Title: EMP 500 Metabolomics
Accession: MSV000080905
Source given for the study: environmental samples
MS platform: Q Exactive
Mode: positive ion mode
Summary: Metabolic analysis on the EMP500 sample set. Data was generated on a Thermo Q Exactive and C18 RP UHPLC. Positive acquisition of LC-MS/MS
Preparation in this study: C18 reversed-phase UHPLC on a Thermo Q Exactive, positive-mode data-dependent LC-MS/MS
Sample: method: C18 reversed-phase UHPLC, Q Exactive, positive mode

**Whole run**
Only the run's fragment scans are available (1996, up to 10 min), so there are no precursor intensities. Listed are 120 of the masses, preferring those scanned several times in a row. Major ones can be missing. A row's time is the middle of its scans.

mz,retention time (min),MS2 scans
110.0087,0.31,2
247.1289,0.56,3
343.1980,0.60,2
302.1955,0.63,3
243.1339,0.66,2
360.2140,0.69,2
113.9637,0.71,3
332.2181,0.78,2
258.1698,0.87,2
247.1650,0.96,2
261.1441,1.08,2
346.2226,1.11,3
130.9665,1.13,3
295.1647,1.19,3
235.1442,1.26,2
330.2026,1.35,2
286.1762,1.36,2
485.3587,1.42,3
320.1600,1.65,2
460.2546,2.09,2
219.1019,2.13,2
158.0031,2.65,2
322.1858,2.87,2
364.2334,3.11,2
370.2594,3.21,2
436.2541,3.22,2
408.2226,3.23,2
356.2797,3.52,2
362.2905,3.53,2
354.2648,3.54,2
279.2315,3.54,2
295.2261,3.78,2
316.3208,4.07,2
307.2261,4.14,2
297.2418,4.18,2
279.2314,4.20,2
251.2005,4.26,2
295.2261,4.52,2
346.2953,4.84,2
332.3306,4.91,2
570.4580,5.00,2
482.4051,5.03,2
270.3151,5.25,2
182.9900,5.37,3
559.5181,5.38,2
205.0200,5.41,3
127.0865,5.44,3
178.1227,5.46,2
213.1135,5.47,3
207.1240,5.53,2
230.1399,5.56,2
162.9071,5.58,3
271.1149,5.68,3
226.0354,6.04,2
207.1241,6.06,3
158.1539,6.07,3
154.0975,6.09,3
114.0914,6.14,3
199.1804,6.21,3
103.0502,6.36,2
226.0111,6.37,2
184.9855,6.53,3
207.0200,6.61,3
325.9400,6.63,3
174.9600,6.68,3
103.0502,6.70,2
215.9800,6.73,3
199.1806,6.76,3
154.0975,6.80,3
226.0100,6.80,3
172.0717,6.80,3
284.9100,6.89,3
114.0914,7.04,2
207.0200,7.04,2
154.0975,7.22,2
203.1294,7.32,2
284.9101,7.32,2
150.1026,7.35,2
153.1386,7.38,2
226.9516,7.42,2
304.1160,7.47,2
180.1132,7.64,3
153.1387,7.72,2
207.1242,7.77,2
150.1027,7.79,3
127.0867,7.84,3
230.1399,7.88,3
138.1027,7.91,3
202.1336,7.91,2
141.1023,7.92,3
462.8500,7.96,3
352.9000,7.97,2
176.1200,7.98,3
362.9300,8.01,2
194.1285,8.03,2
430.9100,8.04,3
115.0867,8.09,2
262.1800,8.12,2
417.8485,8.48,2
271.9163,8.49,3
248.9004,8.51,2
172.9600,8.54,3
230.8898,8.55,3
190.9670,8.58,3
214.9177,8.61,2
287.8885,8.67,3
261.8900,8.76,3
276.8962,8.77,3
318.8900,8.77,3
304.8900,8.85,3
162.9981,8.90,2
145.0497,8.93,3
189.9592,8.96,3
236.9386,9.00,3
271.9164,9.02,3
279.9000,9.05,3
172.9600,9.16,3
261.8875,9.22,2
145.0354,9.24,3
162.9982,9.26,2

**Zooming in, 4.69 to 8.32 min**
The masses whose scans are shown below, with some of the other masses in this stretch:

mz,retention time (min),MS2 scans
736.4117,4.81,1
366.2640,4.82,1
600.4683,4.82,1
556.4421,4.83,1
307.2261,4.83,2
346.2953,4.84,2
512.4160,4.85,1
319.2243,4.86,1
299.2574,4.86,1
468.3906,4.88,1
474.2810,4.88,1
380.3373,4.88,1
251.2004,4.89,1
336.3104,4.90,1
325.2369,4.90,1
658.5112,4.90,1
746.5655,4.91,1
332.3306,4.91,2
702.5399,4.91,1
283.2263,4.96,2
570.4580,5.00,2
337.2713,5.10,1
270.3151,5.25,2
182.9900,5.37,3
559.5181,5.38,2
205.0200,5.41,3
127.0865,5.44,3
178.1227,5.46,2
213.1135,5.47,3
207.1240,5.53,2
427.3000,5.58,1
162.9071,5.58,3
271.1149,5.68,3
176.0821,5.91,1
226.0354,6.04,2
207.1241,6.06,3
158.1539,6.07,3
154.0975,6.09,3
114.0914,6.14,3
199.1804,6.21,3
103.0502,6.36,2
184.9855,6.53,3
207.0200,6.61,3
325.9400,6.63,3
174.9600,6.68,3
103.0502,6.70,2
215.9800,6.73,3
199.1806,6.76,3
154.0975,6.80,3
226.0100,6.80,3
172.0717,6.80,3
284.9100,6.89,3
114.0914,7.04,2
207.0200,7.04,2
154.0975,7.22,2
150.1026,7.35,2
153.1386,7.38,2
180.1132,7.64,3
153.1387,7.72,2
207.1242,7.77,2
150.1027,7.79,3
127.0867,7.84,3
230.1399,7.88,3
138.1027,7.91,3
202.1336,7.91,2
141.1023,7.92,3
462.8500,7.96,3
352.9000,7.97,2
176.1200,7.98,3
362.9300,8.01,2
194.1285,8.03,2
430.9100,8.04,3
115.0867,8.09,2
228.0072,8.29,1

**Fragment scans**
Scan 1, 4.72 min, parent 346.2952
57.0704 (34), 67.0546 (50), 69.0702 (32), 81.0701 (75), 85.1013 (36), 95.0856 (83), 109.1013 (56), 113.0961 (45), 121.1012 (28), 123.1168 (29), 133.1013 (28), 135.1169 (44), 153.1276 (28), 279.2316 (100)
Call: Ion C19H40NO4+, likely [M+NH4]+ of C19H36O4; structure open. Estimated probability 0.91.

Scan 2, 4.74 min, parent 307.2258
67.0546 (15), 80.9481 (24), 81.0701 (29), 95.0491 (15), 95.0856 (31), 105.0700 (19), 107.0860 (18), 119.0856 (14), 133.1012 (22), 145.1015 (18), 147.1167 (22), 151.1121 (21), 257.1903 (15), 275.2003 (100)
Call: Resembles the [M+H-2H2O]+ spectrum of FA 18:2;O3 (m/z 293.2111); the precursor differs by +CH2. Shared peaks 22, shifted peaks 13. That gives C19H31O3+. Probably one more CH2 (methylated form or homolog); the site is not known. The link is tentative.

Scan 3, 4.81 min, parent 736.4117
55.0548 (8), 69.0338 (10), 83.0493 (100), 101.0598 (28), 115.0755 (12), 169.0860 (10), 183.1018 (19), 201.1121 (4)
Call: Tentative composition C35H62NO15+. Estimated probability 0.66.

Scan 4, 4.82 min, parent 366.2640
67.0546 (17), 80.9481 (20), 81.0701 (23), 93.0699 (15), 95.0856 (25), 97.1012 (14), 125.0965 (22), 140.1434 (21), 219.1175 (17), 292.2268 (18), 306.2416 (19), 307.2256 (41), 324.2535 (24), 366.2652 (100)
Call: Composition C21H36NO4+; not identified further. Estimated probability 0.99.

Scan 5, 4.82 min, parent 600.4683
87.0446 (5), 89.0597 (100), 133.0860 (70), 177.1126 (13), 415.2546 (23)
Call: Likely Polidocanol, CCCCCCCCCCCCOCCOCCOCCOCCOCCOCCOCCOCCOCCO or a close isomer (C30H62O10, [M+NH4]+). Estimated probability 0.85. Likely class: Organooxygen compounds.

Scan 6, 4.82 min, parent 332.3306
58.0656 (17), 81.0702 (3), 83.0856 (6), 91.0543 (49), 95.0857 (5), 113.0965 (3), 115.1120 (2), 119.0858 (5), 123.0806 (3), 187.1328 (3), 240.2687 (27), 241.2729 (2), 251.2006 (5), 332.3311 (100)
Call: Likely Benzyl-dimethyl-tetradecylammonium, CCCCCCCCCCCCCC[N+](C)(C)Cc1ccccc1 or a close isomer (C23H42N, [M]+). Estimated probability 0.90.

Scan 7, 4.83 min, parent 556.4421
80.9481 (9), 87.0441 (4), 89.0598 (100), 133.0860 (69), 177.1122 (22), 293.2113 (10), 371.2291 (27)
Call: Likely Octaethylene glycol monododecyl ether, CCCCCCCCCCCCOCCOCCOCCOCCOCCOCCOCCOCCO or a close isomer (C28H58O9, [M+NH4]+). Estimated probability 0.73.

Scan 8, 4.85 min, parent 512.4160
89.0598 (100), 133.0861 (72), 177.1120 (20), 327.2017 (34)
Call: Ion C26H58NO8+, likely [M+NH4]+ of C26H54O8; structure open. Estimated probability 0.96.

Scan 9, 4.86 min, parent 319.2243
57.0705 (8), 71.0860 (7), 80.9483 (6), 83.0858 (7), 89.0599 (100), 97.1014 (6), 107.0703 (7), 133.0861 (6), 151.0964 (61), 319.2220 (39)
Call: Tentative composition C18H32NaO3+. Estimated probability 0.74.

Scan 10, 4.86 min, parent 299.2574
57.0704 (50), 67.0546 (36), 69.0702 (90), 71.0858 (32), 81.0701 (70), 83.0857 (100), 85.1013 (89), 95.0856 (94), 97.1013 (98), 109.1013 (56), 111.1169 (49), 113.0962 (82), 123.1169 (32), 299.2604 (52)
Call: Composition C18H35O3+; not identified further. Estimated probability 1.00.

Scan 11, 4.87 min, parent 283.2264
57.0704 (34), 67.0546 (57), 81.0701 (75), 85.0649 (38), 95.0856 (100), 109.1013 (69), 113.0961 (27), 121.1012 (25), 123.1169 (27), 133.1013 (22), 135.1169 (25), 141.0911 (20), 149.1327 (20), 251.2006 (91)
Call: Mass differences fit CH4O to 251.2006. A weak lead: FA 16:2;O methyl ester, C17H30O3, [M+H]+. Estimated probability 0.51.

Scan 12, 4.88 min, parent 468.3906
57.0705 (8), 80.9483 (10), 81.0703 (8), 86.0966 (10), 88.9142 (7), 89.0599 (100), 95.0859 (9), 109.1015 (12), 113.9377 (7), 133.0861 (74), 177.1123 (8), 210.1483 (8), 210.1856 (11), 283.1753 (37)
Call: Ion C24H54NO7+, likely [M+NH4]+ of C24H50O7; structure open. Estimated probability 0.74.
Chance of each structure for C24H50O7 [M+NH4]+: Hexaethylene glycol monododecyl ether, CCCCCCCCCCCCOCCOCCOCCOCCOCCOCCO 52% | none of these 48%

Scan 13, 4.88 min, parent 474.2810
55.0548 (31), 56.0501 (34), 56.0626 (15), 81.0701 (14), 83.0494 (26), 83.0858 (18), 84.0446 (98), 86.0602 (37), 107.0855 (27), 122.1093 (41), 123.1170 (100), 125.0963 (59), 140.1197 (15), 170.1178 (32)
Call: Ion C22H40N3O8+, likely [M+NH4]+ of C22H36N2O8; structure open. Another ion of the same compound would help confirm this. Estimated probability 0.80.

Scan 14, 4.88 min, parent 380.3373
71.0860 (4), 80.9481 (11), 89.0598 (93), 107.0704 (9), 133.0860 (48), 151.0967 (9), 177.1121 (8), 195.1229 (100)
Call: Tentatively 3,6,9,12-Tetraoxatetracosan-1-ol, CCCCCCCCCCCCOCCOCCOCCOCCO or a related isomer (C20H42O5, [M+NH4]+). Estimated probability 0.69. Likely class: Organooxygen compounds.

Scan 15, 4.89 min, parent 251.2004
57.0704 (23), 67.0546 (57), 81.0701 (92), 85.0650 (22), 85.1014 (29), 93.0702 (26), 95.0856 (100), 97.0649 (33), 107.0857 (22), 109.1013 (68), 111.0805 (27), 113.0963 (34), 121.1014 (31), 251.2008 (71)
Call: Composition C16H27O2+; not identified further. Estimated probability 1.00.

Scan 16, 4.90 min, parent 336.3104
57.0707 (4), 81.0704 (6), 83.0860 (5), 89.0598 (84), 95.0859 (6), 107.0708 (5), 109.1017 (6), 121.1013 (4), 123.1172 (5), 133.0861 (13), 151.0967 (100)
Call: Tentatively Triethylene Glycol Monododecyl Ether, CCCCCCCCCCCCOCCOCCOCCO or a related isomer (C18H38O4, [M+NH4]+). Estimated probability 0.51.

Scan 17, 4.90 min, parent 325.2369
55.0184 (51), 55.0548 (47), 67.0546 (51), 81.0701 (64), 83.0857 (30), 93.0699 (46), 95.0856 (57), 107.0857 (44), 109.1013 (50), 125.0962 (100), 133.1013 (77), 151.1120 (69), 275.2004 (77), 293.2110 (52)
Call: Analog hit: FA 18:2;O3 | [M+H-H2O]+ | delta +14.0157 | +CH2. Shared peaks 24, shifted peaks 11. That gives C19H33O4+. The scaffold is a hypothesis.

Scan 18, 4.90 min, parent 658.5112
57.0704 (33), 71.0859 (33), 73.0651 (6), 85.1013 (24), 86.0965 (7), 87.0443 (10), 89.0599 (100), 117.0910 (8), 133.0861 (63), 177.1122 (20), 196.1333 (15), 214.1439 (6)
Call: Tentatively C13-Alcohol-10-ethoxylate, CCCCCCCCCCCCCOCCOCCOCCOCCOCCOCCOCCOCCOCCOCCO or a related isomer (C33H68O11, [M+NH4]+). Estimated probability 0.52.
Chance of each structure for C33H68O11 [M+NH4]+: C13-Alcohol-10-ethoxylate, CCCCCCCCCCCCCOCCOCCOCCOCCOCCOCCOCCOCCOCCOCCO 38% | CC(C)CCCCCCCCCCOCCOCCOCCOCCOCCOCCOCCOCCOCCOCCO 4% | none of these 58%

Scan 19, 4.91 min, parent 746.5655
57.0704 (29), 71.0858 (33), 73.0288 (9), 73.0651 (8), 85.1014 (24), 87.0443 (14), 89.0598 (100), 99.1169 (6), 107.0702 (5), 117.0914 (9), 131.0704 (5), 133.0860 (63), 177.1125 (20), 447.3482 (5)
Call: Ion C37H80NO13+, likely [M+NH4]+ of C37H76O13; structure open. Estimated probability 0.97.

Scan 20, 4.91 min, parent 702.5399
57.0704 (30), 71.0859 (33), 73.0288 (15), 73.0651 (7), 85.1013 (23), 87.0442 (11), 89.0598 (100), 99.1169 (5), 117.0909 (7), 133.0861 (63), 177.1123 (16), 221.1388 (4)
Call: Ion C35H76NO12+, likely [M+NH4]+ of C35H72O12; structure open. Estimated probability 0.96.

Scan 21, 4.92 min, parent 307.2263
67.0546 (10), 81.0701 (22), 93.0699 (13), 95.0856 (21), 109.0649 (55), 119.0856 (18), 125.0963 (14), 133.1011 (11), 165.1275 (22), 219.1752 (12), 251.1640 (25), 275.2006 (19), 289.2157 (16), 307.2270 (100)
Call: Composition C19H31O3+; not identified further. Estimated probability 1.00.

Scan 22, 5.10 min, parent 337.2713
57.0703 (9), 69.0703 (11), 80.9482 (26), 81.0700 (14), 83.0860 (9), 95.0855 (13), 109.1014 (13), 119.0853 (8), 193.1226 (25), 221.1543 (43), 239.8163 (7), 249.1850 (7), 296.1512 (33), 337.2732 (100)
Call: A weak lead: MG O-18:4, C21H36O3, [M+H]+. A better scan would help confirm this. Estimated probability 0.53.

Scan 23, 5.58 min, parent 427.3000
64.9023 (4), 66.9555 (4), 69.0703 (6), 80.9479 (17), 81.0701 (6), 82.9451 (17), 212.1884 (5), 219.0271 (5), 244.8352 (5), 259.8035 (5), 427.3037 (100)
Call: Fragments with one fitting formula: 81.0701 C6H9+, 69.0703 C5H9+.

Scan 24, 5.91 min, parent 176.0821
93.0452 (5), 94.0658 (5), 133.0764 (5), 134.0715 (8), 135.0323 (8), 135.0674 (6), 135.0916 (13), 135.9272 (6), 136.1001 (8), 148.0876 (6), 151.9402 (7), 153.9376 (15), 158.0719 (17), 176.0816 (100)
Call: Mass differences fit H2O to 158.0719, CO to 148.0876, C2H2O to 134.0715, HNCO to 133.0764. Tentative composition C9H10N3O+.

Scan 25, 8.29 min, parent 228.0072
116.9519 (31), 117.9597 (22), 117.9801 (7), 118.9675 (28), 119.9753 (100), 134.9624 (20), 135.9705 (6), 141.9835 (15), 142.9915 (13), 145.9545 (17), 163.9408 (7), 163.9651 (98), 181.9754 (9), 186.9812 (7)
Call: Likely inorganic or metal-containing ion. Estimated probability 0.80.

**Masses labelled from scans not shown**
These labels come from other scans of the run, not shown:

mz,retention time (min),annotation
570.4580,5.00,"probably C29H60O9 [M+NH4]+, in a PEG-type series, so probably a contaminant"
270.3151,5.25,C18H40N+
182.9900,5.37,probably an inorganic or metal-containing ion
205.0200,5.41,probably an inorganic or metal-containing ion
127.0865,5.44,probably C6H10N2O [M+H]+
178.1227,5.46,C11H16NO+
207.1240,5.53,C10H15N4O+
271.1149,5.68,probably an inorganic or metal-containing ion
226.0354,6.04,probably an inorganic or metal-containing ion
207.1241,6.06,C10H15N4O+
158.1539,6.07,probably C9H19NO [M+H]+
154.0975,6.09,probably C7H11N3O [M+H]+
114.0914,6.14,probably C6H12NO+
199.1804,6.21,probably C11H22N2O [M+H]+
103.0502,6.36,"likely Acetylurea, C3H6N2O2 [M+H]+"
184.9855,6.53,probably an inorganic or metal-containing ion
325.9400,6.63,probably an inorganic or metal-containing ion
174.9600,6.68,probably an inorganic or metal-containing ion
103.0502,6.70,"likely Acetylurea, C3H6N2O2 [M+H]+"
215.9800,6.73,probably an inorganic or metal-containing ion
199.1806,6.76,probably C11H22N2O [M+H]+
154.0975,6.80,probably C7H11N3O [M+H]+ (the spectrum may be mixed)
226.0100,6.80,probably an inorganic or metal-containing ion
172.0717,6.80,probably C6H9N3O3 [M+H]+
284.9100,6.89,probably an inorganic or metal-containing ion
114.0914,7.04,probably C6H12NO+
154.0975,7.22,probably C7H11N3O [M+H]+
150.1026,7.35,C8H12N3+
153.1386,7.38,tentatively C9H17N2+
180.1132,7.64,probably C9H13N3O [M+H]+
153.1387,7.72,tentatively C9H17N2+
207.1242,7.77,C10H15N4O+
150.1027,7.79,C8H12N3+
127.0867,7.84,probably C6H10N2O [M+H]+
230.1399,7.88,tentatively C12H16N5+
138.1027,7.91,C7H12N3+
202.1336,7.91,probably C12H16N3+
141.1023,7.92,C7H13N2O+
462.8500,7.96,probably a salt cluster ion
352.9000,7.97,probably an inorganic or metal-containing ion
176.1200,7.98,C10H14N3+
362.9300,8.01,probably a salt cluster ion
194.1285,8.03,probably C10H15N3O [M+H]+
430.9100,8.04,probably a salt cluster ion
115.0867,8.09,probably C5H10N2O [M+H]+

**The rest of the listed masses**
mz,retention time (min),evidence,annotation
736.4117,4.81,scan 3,tentatively C35H62NO15+
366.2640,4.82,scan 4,C21H36NO4+
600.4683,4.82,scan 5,"likely Polidocanol or an isomer, C30H62O10 [M+NH4]+, usually a lab contaminant"
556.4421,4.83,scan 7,"likely Octaethylene glycol monododecyl ether or an isomer, C28H58O9 [M+NH4]+, usually a lab contaminant"
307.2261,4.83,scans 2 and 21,C19H31O3+
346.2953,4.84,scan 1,probably C19H36O4 [M+NH4]+
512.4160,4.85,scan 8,probably C26H54O8 [M+NH4]+
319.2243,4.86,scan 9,tentatively C18H32NaO3+
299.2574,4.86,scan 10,C18H35O3+
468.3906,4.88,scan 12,probably C24H50O7 [M+NH4]+
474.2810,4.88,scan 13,probably C22H36N2O8 [M+NH4]+
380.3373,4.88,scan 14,"tentatively 3,6,9,12-Tetraoxatetracosan-1-ol or an isomer, C20H42O5 [M+NH4]+, usually a lab contaminant"
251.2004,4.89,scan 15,C16H27O2+
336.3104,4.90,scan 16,"tentatively Triethylene Glycol Monododecyl Ether or an isomer, C18H38O4 [M+NH4]+, usually a lab contaminant"
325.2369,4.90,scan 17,C19H33O4+
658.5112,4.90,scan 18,"tentatively C13-Alcohol-10-ethoxylate or an isomer, C33H68O11 [M+NH4]+, usually a lab contaminant"
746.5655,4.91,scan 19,probably C37H76O13 [M+NH4]+
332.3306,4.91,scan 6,"likely Benzyl-dimethyl-tetradecylammonium or an isomer, C23H42N [M]+, usually a lab contaminant"
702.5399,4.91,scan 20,probably C35H72O12 [M+NH4]+
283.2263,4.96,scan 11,"tentatively FA 16:2;O methyl ester, C17H30O3 [M+H]+"
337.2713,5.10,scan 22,"tentatively MG O-18:4, C21H36O3 [M+H]+"
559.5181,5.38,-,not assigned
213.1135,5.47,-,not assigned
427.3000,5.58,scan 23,not assigned
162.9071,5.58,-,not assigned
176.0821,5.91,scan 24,tentatively C9H10N3O+
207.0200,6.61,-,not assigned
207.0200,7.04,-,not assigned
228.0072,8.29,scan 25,probably an inorganic or metal-containing ion